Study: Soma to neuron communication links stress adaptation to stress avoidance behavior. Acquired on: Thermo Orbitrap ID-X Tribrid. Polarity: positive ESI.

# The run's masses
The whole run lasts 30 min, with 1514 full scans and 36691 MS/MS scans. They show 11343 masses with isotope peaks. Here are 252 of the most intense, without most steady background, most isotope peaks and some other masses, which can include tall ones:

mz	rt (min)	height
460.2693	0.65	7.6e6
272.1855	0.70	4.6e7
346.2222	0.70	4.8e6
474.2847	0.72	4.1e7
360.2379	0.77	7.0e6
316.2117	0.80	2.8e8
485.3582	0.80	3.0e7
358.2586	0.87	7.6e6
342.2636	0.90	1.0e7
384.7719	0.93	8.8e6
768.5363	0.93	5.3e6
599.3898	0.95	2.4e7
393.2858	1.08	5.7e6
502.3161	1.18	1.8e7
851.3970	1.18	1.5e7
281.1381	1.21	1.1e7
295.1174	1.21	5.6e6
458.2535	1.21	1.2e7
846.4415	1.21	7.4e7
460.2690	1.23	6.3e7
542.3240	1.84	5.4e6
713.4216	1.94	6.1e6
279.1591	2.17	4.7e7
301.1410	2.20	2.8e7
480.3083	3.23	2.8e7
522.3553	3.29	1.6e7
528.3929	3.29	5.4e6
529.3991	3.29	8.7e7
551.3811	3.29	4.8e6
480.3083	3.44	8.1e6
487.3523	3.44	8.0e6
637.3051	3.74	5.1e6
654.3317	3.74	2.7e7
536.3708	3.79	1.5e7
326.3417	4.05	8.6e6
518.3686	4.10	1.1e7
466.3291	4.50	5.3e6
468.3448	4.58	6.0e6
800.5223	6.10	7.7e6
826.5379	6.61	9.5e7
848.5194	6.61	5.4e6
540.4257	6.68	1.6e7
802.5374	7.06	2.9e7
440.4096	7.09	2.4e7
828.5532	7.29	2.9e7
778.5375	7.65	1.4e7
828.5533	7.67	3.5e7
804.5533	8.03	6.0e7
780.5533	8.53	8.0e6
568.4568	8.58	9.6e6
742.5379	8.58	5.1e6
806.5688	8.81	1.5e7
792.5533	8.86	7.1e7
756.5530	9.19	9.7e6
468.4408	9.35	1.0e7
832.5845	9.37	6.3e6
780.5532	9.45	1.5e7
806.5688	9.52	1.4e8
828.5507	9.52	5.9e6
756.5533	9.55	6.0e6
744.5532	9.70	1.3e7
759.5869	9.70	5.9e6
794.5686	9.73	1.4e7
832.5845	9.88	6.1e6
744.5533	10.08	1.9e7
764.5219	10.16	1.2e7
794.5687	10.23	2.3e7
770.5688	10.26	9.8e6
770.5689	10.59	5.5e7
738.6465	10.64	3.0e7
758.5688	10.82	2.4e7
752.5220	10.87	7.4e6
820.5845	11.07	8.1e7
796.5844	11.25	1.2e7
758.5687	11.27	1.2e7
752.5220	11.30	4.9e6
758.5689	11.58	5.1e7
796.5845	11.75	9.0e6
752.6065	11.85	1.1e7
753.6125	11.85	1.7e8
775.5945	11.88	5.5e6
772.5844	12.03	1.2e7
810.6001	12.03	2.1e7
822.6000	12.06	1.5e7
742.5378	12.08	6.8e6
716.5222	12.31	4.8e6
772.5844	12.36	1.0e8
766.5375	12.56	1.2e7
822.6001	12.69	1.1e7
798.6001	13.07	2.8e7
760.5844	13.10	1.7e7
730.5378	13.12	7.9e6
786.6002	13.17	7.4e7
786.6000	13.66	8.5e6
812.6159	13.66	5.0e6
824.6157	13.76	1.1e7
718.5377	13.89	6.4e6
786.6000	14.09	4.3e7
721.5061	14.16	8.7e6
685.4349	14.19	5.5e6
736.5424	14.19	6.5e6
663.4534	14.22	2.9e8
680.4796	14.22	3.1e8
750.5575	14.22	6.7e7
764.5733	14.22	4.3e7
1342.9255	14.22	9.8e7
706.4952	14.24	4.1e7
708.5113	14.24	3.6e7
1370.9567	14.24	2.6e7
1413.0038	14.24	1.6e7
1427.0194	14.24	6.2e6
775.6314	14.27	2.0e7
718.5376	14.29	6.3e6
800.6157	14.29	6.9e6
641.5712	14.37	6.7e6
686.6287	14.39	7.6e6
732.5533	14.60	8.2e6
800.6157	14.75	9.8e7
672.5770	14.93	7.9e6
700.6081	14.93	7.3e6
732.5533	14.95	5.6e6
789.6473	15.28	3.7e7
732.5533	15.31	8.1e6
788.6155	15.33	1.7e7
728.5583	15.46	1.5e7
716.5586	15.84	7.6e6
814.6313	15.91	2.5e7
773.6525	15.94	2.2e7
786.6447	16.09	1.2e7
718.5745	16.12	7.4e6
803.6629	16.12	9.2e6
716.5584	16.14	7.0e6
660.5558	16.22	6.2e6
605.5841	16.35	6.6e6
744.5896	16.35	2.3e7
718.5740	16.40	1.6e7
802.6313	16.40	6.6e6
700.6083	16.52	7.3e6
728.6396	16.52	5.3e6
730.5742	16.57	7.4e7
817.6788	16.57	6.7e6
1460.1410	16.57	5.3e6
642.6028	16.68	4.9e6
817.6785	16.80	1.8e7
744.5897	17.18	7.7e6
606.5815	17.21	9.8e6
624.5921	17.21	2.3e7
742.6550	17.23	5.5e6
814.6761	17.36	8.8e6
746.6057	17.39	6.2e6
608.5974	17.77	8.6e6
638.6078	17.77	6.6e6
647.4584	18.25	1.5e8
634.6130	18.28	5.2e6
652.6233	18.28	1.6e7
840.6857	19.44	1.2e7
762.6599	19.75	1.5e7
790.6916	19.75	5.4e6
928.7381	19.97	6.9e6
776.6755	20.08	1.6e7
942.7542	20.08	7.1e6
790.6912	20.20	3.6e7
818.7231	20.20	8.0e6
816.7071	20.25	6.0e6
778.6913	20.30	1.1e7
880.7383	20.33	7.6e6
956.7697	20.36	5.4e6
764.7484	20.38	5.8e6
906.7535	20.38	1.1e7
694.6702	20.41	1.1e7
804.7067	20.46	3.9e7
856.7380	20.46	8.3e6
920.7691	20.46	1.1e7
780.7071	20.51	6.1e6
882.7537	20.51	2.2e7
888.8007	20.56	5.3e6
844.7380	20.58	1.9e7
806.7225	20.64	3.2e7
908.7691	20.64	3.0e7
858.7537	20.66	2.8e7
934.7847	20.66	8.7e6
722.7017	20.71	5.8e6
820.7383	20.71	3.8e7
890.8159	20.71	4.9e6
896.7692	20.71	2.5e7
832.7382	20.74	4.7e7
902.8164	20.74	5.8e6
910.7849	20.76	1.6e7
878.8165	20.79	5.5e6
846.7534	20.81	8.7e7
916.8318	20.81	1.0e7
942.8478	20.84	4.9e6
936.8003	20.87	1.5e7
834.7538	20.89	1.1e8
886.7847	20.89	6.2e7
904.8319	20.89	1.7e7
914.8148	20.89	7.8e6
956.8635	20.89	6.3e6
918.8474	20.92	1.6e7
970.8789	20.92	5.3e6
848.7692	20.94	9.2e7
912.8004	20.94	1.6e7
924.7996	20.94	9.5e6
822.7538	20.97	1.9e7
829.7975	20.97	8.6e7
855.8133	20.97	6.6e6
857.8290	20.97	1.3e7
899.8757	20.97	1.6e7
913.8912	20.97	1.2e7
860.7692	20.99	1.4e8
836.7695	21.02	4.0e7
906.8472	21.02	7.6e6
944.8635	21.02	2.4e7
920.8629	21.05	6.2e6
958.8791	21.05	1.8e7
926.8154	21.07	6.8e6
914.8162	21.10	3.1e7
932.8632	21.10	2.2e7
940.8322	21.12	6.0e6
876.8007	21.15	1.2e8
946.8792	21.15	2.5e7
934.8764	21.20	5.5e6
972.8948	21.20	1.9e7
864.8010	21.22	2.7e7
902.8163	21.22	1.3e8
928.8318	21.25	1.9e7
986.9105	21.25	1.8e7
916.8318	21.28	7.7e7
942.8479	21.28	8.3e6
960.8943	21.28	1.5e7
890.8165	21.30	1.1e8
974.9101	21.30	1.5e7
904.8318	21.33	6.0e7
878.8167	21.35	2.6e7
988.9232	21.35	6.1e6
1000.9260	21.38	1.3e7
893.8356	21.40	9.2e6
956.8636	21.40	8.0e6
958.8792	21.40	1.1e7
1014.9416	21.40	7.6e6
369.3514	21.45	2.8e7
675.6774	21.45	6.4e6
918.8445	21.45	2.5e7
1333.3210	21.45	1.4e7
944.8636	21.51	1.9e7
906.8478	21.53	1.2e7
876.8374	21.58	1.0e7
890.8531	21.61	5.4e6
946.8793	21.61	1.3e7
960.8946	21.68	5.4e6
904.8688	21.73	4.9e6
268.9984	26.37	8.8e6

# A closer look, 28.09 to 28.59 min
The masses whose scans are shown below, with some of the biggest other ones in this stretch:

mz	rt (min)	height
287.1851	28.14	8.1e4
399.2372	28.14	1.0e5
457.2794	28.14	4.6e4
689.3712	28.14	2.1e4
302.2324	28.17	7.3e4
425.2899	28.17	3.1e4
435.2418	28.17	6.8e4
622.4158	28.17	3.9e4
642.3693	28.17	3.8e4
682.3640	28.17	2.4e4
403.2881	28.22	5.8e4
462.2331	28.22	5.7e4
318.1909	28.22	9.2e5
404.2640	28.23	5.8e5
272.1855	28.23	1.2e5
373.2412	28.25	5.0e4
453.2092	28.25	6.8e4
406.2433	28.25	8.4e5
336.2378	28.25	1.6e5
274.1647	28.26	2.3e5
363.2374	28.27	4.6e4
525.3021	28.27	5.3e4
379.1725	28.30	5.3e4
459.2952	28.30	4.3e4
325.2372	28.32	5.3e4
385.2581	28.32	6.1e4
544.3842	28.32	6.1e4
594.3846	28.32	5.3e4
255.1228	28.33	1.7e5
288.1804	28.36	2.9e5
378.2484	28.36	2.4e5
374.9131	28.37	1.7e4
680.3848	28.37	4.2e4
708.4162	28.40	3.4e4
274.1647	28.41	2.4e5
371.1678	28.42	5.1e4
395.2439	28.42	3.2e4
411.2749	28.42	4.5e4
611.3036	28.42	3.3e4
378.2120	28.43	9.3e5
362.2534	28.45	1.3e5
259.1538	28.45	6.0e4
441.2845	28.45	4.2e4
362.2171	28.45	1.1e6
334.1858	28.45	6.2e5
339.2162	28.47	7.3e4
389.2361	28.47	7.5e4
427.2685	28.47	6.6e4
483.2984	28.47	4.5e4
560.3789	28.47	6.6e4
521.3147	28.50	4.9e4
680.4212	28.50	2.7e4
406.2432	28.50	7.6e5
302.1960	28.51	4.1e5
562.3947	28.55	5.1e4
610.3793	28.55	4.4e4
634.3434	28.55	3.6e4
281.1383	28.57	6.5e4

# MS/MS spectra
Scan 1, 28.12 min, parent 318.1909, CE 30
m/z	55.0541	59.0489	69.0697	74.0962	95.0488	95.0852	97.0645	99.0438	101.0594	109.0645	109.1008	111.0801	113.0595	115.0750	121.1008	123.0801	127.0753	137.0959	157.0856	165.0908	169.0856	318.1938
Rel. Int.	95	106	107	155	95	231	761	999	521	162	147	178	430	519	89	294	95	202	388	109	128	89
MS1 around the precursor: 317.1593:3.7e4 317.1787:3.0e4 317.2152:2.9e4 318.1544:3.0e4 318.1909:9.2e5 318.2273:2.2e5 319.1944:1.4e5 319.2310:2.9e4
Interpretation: The ion is C15H28NO6+. Confidence 0.94.
Fragment ions: 318.1938: C15H28NO6+ (precursor) | 169.0856: C9H13O3+ | 165.0908: C10H13O2+ | 157.0856: C8H13O3+ | 137.0959: C9H13O+ | 127.0753: C7H11O2+ | 123.0801: C8H11O+ | 121.1008: C9H13+ | 115.0750: C6H11O2+ | 113.0595: C6H9O2+ | 111.0801: C7H11O+ | 109.1008: C8H13+ | 109.0645: C7H9O+ | 101.0594: C5H9O2+ | 99.0438: C5H7O2+ | 97.0645: C6H9O+ | 95.0852: C7H11+ | 95.0488: C6H7O+ | 69.0697: C5H9+ | 59.0489: C3H7O+ | 55.0541: C4H7+

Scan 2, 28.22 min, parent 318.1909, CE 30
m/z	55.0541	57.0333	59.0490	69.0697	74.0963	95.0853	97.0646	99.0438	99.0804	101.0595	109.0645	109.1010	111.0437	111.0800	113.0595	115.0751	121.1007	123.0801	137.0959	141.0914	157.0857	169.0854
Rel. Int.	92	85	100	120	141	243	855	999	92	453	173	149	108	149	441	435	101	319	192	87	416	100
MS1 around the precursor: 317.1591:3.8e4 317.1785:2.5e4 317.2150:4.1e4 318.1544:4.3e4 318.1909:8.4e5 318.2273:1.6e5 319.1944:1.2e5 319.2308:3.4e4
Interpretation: The ion is C15H28NO6+. Confidence 0.97.
Fragment ions: 169.0854: C9H13O3+ | 157.0857: C8H13O3+ | 141.0914: C8H13O2+ | 137.0959: C9H13O+ | 123.0801: C8H11O+ | 121.1007: C9H13+ | 115.0751: C6H11O2+ | 113.0595: C6H9O2+ | 111.0800: C7H11O+ | 111.0437: C6H7O2+ | 109.1010: C8H13+ | 109.0645: C7H9O+ | 101.0595: C5H9O2+ | 99.0804: C6H11O+ | 99.0438: C5H7O2+ | 97.0646: C6H9O+ | 95.0853: C7H11+ | 69.0697: C5H9+ | 59.0490: C3H7O+ | 57.0333: C3H5O+ | 55.0541: C4H7+

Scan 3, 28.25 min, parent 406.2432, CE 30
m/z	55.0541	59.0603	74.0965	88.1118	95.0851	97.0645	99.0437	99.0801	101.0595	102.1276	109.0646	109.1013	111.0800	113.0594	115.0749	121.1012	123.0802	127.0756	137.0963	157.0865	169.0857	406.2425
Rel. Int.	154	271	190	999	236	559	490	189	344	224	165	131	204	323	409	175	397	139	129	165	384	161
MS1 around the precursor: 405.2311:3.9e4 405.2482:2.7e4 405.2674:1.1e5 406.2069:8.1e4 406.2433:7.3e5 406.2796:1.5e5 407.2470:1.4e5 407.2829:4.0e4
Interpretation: Tentative composition C19H36NO8+. Confidence 0.76.
Fragment ions: 406.2425: C19H36NO8+ (precursor) | 169.0857: C9H13O3+ | 157.0865: C8H13O3+ | 137.0963: C9H13O+ | 127.0756: C7H11O2+ | 123.0802: C8H11O+ | 121.1012: C9H13+ | 115.0749: C6H11O2+ | 113.0594: C6H9O2+ | 111.0800: C7H11O+ | 109.1013: C8H13+ | 109.0646: C7H9O+ | 101.0595: C5H9O2+ | 99.0801: C6H11O+ | 99.0437: C5H7O2+ | 97.0645: C6H9O+ | 95.0851: C7H11+ | 55.0541: C4H7+

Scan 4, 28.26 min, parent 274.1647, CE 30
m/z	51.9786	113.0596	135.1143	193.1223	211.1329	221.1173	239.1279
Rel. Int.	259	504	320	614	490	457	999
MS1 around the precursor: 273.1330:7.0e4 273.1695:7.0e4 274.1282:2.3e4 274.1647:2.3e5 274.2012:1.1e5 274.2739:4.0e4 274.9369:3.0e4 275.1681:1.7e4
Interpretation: Likely formula C13H20O5 ([M+NH4]+, ion C13H24NO5+). Confidence 0.97.
Fragment ions: 239.1279: C13H19O4+ (loss of H2O + NH3) | 221.1173: C13H17O3+ (loss of 2 H2O + NH3) | 211.1329: C12H19O3+ (loss of CH5NO2) | 193.1223: C12H17O2+ | 113.0596: C6H9O2+

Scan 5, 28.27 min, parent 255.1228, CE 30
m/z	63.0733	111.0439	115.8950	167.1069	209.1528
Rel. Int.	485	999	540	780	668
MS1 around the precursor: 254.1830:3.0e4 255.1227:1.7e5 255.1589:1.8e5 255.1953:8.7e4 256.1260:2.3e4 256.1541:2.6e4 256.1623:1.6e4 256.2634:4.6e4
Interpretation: The ion is C13H19O5+. Another ion of the same compound would help confirm this. Confidence 0.92.
Fragment ions: 167.1069: C10H15O2+ (loss of C3H4O3) | 111.0439: C6H7O2+

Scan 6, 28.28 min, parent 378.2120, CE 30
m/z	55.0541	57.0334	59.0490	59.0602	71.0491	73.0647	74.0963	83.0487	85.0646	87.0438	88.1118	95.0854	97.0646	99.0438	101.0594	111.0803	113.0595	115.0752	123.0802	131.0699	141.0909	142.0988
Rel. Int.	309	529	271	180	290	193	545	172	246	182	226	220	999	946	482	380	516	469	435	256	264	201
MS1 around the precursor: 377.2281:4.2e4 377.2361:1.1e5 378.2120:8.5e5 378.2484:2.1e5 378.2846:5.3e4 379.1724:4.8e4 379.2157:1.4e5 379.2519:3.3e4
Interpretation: The ion is C17H32NO8+. Confidence 0.91.
Fragment ions: 141.0909: C8H13O2+ | 131.0699: C6H11O3+ | 123.0802: C8H11O+ | 115.0752: C6H11O2+ | 113.0595: C6H9O2+ | 111.0803: C7H11O+ | 101.0594: C5H9O2+ | 99.0438: C5H7O2+ | 97.0646: C6H9O+ | 95.0854: C7H11+ | 87.0438: C4H7O2+ | 85.0646: C5H9O+ | 83.0487: C5H7O+ | 73.0647: C4H9O+ | 71.0491: C4H7O+ | 59.0490: C3H7O+ | 57.0334: C3H5O+ | 55.0541: C4H7+

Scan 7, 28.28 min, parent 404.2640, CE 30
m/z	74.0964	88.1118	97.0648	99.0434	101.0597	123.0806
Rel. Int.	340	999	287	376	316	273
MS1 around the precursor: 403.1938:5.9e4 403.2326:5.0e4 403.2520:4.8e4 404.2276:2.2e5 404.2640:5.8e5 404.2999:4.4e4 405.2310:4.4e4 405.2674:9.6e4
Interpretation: Tentative composition C20H38NO7+. Confidence 0.55.
Fragment ions: 123.0806: C8H11O+ | 101.0597: C5H9O2+ | 99.0434: C5H7O2+ | 97.0648: C6H9O+ | 88.1118: C5H14N+ | 74.0964: C4H12N+

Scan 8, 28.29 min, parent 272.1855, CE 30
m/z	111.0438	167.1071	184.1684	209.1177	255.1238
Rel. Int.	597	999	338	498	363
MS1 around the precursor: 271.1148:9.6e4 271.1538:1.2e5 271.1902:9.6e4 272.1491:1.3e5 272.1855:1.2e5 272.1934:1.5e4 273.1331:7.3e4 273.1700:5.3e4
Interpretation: The ion is C14H26NO4+. Confidence 0.93.
Fragment ions: 209.1177: C12H17O3+ | 184.1684: C11H22NO+ (loss of C3H4O3) | 167.1071: C10H15O2+ | 111.0438: C6H7O2+

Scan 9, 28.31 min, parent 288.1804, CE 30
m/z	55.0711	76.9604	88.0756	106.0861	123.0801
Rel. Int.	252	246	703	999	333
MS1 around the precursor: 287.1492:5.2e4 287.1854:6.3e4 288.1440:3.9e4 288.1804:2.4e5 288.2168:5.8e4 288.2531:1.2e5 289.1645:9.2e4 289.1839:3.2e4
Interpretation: The ion is C14H26NO5+. Confidence 0.97.
Fragment ions: 123.0801: C8H11O+ | 106.0861: C4H12NO2+ | 88.0756: C4H10NO+

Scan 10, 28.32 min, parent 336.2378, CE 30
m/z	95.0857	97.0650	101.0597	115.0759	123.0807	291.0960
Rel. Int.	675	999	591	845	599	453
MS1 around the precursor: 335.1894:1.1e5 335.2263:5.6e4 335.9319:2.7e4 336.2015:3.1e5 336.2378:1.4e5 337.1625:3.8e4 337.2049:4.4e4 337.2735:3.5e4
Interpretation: The ion is C16H34NO6+. Confidence 0.98.
Fragment ions: 123.0807: C8H11O+ | 115.0759: C6H11O2+ | 101.0597: C5H9O2+ | 97.0650: C6H9O+ | 95.0857: C7H11+

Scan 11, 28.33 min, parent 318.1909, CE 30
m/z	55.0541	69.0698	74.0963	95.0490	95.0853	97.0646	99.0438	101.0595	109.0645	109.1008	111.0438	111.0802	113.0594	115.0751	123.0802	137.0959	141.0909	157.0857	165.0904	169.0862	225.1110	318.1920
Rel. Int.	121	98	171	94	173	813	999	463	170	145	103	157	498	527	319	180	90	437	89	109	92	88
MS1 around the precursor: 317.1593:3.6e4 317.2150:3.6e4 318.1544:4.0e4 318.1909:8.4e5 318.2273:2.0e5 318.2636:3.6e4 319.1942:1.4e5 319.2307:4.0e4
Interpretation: The ion is C15H28NO6+. Confidence 0.98.
Fragment ions: 318.1920: C15H28NO6+ (precursor) | 225.1110: C12H17O4+ | 169.0862: C9H13O3+ | 165.0904: C10H13O2+ | 157.0857: C8H13O3+ | 141.0909: C8H13O2+ | 137.0959: C9H13O+ | 123.0802: C8H11O+ | 115.0751: C6H11O2+ | 113.0594: C6H9O2+ | 111.0802: C7H11O+ | 111.0438: C6H7O2+ | 109.1008: C8H13+ | 109.0645: C7H9O+ | 101.0595: C5H9O2+ | 99.0438: C5H7O2+ | 97.0646: C6H9O+ | 95.0853: C7H11+ | 95.0490: C6H7O+ | 69.0698: C5H9+ | 55.0541: C4H7+

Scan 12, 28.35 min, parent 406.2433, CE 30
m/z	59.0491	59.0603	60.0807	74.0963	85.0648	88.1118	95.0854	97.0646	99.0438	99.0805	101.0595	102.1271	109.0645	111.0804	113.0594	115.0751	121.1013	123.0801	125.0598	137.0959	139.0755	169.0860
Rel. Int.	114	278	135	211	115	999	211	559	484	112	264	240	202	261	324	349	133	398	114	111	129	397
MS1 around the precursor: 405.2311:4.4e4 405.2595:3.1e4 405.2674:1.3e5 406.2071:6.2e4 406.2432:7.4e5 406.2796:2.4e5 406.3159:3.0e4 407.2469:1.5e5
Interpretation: Tentative composition C19H36NO8+. Confidence 0.76.
Fragment ions: 169.0860: C9H13O3+ | 139.0755: C8H11O2+ | 137.0959: C9H13O+ | 125.0598: C7H9O2+ | 123.0801: C8H11O+ | 121.1013: C9H13+ | 115.0751: C6H11O2+ | 113.0594: C6H9O2+ | 111.0804: C7H11O+ | 109.0645: C7H9O+ | 101.0595: C5H9O2+ | 99.0805: C6H11O+ | 99.0438: C5H7O2+ | 97.0646: C6H9O+ | 95.0854: C7H11+ | 85.0648: C5H9O+ | 59.0491: C3H7O+

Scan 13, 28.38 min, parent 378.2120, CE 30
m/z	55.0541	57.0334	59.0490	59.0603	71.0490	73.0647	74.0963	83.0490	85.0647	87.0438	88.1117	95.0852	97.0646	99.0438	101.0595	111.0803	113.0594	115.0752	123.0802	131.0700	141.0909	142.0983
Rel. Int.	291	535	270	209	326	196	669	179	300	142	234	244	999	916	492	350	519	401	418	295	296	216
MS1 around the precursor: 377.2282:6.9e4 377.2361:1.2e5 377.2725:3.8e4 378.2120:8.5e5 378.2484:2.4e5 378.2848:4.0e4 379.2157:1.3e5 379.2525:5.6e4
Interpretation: The ion is C17H32NO8+. Confidence 0.91.
Fragment ions: 141.0909: C8H13O2+ | 131.0700: C6H11O3+ | 123.0802: C8H11O+ | 115.0752: C6H11O2+ | 113.0594: C6H9O2+ | 111.0803: C7H11O+ | 101.0595: C5H9O2+ | 99.0438: C5H7O2+ | 97.0646: C6H9O+ | 95.0852: C7H11+ | 87.0438: C4H7O2+ | 85.0647: C5H9O+ | 83.0490: C5H7O+ | 73.0647: C4H9O+ | 71.0490: C4H7O+ | 59.0490: C3H7O+ | 57.0334: C3H5O+ | 55.0541: C4H7+

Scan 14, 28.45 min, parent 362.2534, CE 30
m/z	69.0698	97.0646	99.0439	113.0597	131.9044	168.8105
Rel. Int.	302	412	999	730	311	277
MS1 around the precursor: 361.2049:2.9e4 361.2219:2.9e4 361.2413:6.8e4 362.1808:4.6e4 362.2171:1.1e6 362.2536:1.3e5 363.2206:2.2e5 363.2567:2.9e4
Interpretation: The ion is C18H36NO6+. Confidence 0.93.
Fragment ions: 113.0597: C6H9O2+ | 99.0439: C5H7O2+ | 97.0646: C6H9O+ | 69.0698: C5H9+

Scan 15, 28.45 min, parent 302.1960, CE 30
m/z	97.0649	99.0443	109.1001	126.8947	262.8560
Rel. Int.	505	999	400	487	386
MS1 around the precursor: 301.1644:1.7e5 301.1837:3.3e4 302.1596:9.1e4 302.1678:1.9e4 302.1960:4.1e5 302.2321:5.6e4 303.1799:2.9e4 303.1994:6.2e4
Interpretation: The ion is C15H28NO5+. Confidence 0.96.
Fragment ions: 109.1001: C8H13+ | 99.0443: C5H7O2+ | 97.0649: C6H9O+

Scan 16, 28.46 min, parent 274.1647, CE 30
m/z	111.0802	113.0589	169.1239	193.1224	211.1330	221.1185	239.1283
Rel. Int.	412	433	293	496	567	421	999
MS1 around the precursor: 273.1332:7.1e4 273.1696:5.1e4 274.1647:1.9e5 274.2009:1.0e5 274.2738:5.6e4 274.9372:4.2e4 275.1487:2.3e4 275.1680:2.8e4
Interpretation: Likely formula C13H20O5 ([M+NH4]+, ion C13H24NO5+). Confidence 0.94.
Fragment ions: 239.1283: C13H19O4+ (loss of H2O + NH3) | 211.1330: C12H19O3+ (loss of CH5NO2) | 193.1224: C12H17O2+ | 113.0589: C6H9O2+ | 111.0802: C7H11O+
Structure candidates for C13H20O5 [M+NH4]+, most likely first: CC1CC(C)(C2OC(=O)C(C)C(O)C2C)OC1=O (0.19) | CC(=O)C1(C)CC2(O)CC(C)(C(C)=O)OC2(C)O1 (0.08) | something else (0.73)

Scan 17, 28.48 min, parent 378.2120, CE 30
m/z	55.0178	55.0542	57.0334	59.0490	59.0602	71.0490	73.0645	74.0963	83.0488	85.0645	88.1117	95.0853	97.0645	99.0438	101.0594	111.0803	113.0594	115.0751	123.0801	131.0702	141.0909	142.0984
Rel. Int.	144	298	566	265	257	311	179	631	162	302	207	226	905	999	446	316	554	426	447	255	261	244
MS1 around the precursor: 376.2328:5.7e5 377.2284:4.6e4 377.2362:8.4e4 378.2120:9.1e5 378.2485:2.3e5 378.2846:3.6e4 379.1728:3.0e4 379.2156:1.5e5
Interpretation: The ion is C17H32NO8+. Confidence 0.91.
Fragment ions: 141.0909: C8H13O2+ | 131.0702: C6H11O3+ | 123.0801: C8H11O+ | 115.0751: C6H11O2+ | 113.0594: C6H9O2+ | 111.0803: C7H11O+ | 101.0594: C5H9O2+ | 99.0438: C5H7O2+ | 97.0645: C6H9O+ | 95.0853: C7H11+ | 85.0645: C5H9O+ | 83.0488: C5H7O+ | 73.0645: C4H9O+ | 71.0490: C4H7O+ | 59.0490: C3H7O+ | 57.0334: C3H5O+ | 55.0542: C4H7+ | 55.0178: C3H3O+

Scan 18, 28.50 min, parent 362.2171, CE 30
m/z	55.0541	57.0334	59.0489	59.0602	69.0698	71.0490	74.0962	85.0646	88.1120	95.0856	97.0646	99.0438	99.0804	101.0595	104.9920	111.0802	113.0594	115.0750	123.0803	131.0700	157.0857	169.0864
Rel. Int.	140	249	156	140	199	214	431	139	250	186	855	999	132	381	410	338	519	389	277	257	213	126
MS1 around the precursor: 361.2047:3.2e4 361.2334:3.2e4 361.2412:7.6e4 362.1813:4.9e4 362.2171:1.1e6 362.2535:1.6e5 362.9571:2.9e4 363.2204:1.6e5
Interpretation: The ion is C17H32NO7+. Confidence 0.98.
Fragment ions: 169.0864: C9H13O3+ | 157.0857: C8H13O3+ | 131.0700: C6H11O3+ | 123.0803: C8H11O+ | 115.0750: C6H11O2+ | 113.0594: C6H9O2+ | 111.0802: C7H11O+ | 101.0595: C5H9O2+ | 99.0804: C6H11O+ | 99.0438: C5H7O2+ | 97.0646: C6H9O+ | 95.0856: C7H11+ | 85.0646: C5H9O+ | 71.0490: C4H7O+ | 69.0698: C5H9+ | 59.0489: C3H7O+ | 57.0334: C3H5O+ | 55.0541: C4H7+

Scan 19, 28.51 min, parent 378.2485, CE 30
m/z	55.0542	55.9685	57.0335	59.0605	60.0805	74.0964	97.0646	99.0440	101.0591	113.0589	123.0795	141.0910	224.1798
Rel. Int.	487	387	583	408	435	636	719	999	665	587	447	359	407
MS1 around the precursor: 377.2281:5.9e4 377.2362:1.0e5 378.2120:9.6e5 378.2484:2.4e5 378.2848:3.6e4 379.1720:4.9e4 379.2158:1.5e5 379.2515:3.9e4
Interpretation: The ion is C18H36NO7+. Confidence 0.96.
Fragment ions: 141.0910: C8H13O2+ | 123.0795: C8H11O+ | 113.0589: C6H9O2+ | 101.0591: C5H9O2+ | 99.0440: C5H7O2+ | 97.0646: C6H9O+ | 74.0964: C4H12N+ | 60.0805: C3H10N+ | 57.0335: C3H5O+ | 55.0542: C4H7+

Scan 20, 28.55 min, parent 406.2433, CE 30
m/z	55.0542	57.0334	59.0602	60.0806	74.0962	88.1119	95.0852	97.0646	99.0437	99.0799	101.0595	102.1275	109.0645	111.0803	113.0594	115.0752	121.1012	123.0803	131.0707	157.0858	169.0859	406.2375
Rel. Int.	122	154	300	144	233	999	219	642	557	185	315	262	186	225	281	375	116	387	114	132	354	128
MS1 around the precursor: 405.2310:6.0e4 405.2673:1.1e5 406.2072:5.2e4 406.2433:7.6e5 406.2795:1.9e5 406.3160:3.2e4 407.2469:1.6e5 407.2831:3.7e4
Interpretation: Tentative composition C19H36NO8+. Confidence 0.76.
Fragment ions: 169.0859: C9H13O3+ | 157.0858: C8H13O3+ | 131.0707: C6H11O3+ | 123.0803: C8H11O+ | 121.1012: C9H13+ | 115.0752: C6H11O2+ | 113.0594: C6H9O2+ | 111.0803: C7H11O+ | 109.0645: C7H9O+ | 101.0595: C5H9O2+ | 99.0799: C6H11O+ | 99.0437: C5H7O2+ | 97.0646: C6H9O+ | 95.0852: C7H11+ | 57.0334: C3H5O+ | 55.0542: C4H7+

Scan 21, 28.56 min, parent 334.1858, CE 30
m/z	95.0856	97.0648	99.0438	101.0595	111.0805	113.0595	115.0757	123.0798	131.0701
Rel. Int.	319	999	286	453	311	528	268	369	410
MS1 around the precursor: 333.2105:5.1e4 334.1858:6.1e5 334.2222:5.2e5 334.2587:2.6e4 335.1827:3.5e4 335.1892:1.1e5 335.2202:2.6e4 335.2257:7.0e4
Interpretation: The ion is C15H28NO7+. Confidence 0.97.
Fragment ions: 131.0701: C6H11O3+ | 123.0798: C8H11O+ | 115.0757: C6H11O2+ | 113.0595: C6H9O2+ | 111.0805: C7H11O+ | 101.0595: C5H9O2+ | 99.0438: C5H7O2+ | 97.0648: C6H9O+ | 95.0856: C7H11+

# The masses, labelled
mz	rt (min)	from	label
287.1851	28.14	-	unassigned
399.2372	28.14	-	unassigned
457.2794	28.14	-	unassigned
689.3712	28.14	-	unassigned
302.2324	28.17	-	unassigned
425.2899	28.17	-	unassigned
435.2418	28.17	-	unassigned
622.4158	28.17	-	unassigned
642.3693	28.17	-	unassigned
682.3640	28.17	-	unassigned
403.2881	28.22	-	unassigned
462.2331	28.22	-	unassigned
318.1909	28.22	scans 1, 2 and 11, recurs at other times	C15H28NO6+ (perhaps background, or a peak's tail)
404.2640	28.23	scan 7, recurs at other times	tentatively C20H38NO7+ (perhaps background, or a peak's tail)
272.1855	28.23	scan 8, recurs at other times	C14H26NO4+ (perhaps background, or a peak's tail)
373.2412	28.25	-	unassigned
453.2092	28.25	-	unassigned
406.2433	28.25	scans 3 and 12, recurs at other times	tentatively C19H36NO8+ (perhaps background, or a peak's tail)
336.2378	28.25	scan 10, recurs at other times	C16H34NO6+ (perhaps background, or a peak's tail)
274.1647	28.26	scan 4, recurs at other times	probably C13H20O5 [M+NH4]+ (perhaps background, or a peak's tail)
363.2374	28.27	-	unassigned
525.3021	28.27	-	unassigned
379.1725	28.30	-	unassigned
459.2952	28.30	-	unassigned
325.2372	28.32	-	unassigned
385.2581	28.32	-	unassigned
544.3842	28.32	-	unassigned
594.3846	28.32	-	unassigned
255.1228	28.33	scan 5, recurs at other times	probably C13H19O5+ (perhaps background, or a peak's tail)
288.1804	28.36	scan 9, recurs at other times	C14H26NO5+ (perhaps background, or a peak's tail)
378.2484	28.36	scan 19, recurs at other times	C18H36NO7+ (perhaps background, or a peak's tail)
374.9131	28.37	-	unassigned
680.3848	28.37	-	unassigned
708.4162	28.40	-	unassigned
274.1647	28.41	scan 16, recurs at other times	probably C13H20O5 [M+NH4]+ (perhaps background, or a peak's tail)
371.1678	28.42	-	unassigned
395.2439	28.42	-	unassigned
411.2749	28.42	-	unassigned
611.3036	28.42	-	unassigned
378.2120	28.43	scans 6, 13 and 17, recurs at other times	C17H32NO8+ (perhaps background, or a peak's tail)
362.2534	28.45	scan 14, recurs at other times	C18H36NO6+ (perhaps background, or a peak's tail)
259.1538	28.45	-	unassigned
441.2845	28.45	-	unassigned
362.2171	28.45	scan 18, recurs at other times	C17H32NO7+ (perhaps background, or a peak's tail)
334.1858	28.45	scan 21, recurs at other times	C15H28NO7+ (perhaps background, or a peak's tail)
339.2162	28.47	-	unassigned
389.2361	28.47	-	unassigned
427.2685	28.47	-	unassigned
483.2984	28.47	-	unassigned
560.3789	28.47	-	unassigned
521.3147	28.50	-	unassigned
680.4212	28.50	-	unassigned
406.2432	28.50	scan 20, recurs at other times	tentatively C19H36NO8+ (perhaps background, or a peak's tail)
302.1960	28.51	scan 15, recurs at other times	C15H28NO5+ (perhaps background, or a peak's tail)
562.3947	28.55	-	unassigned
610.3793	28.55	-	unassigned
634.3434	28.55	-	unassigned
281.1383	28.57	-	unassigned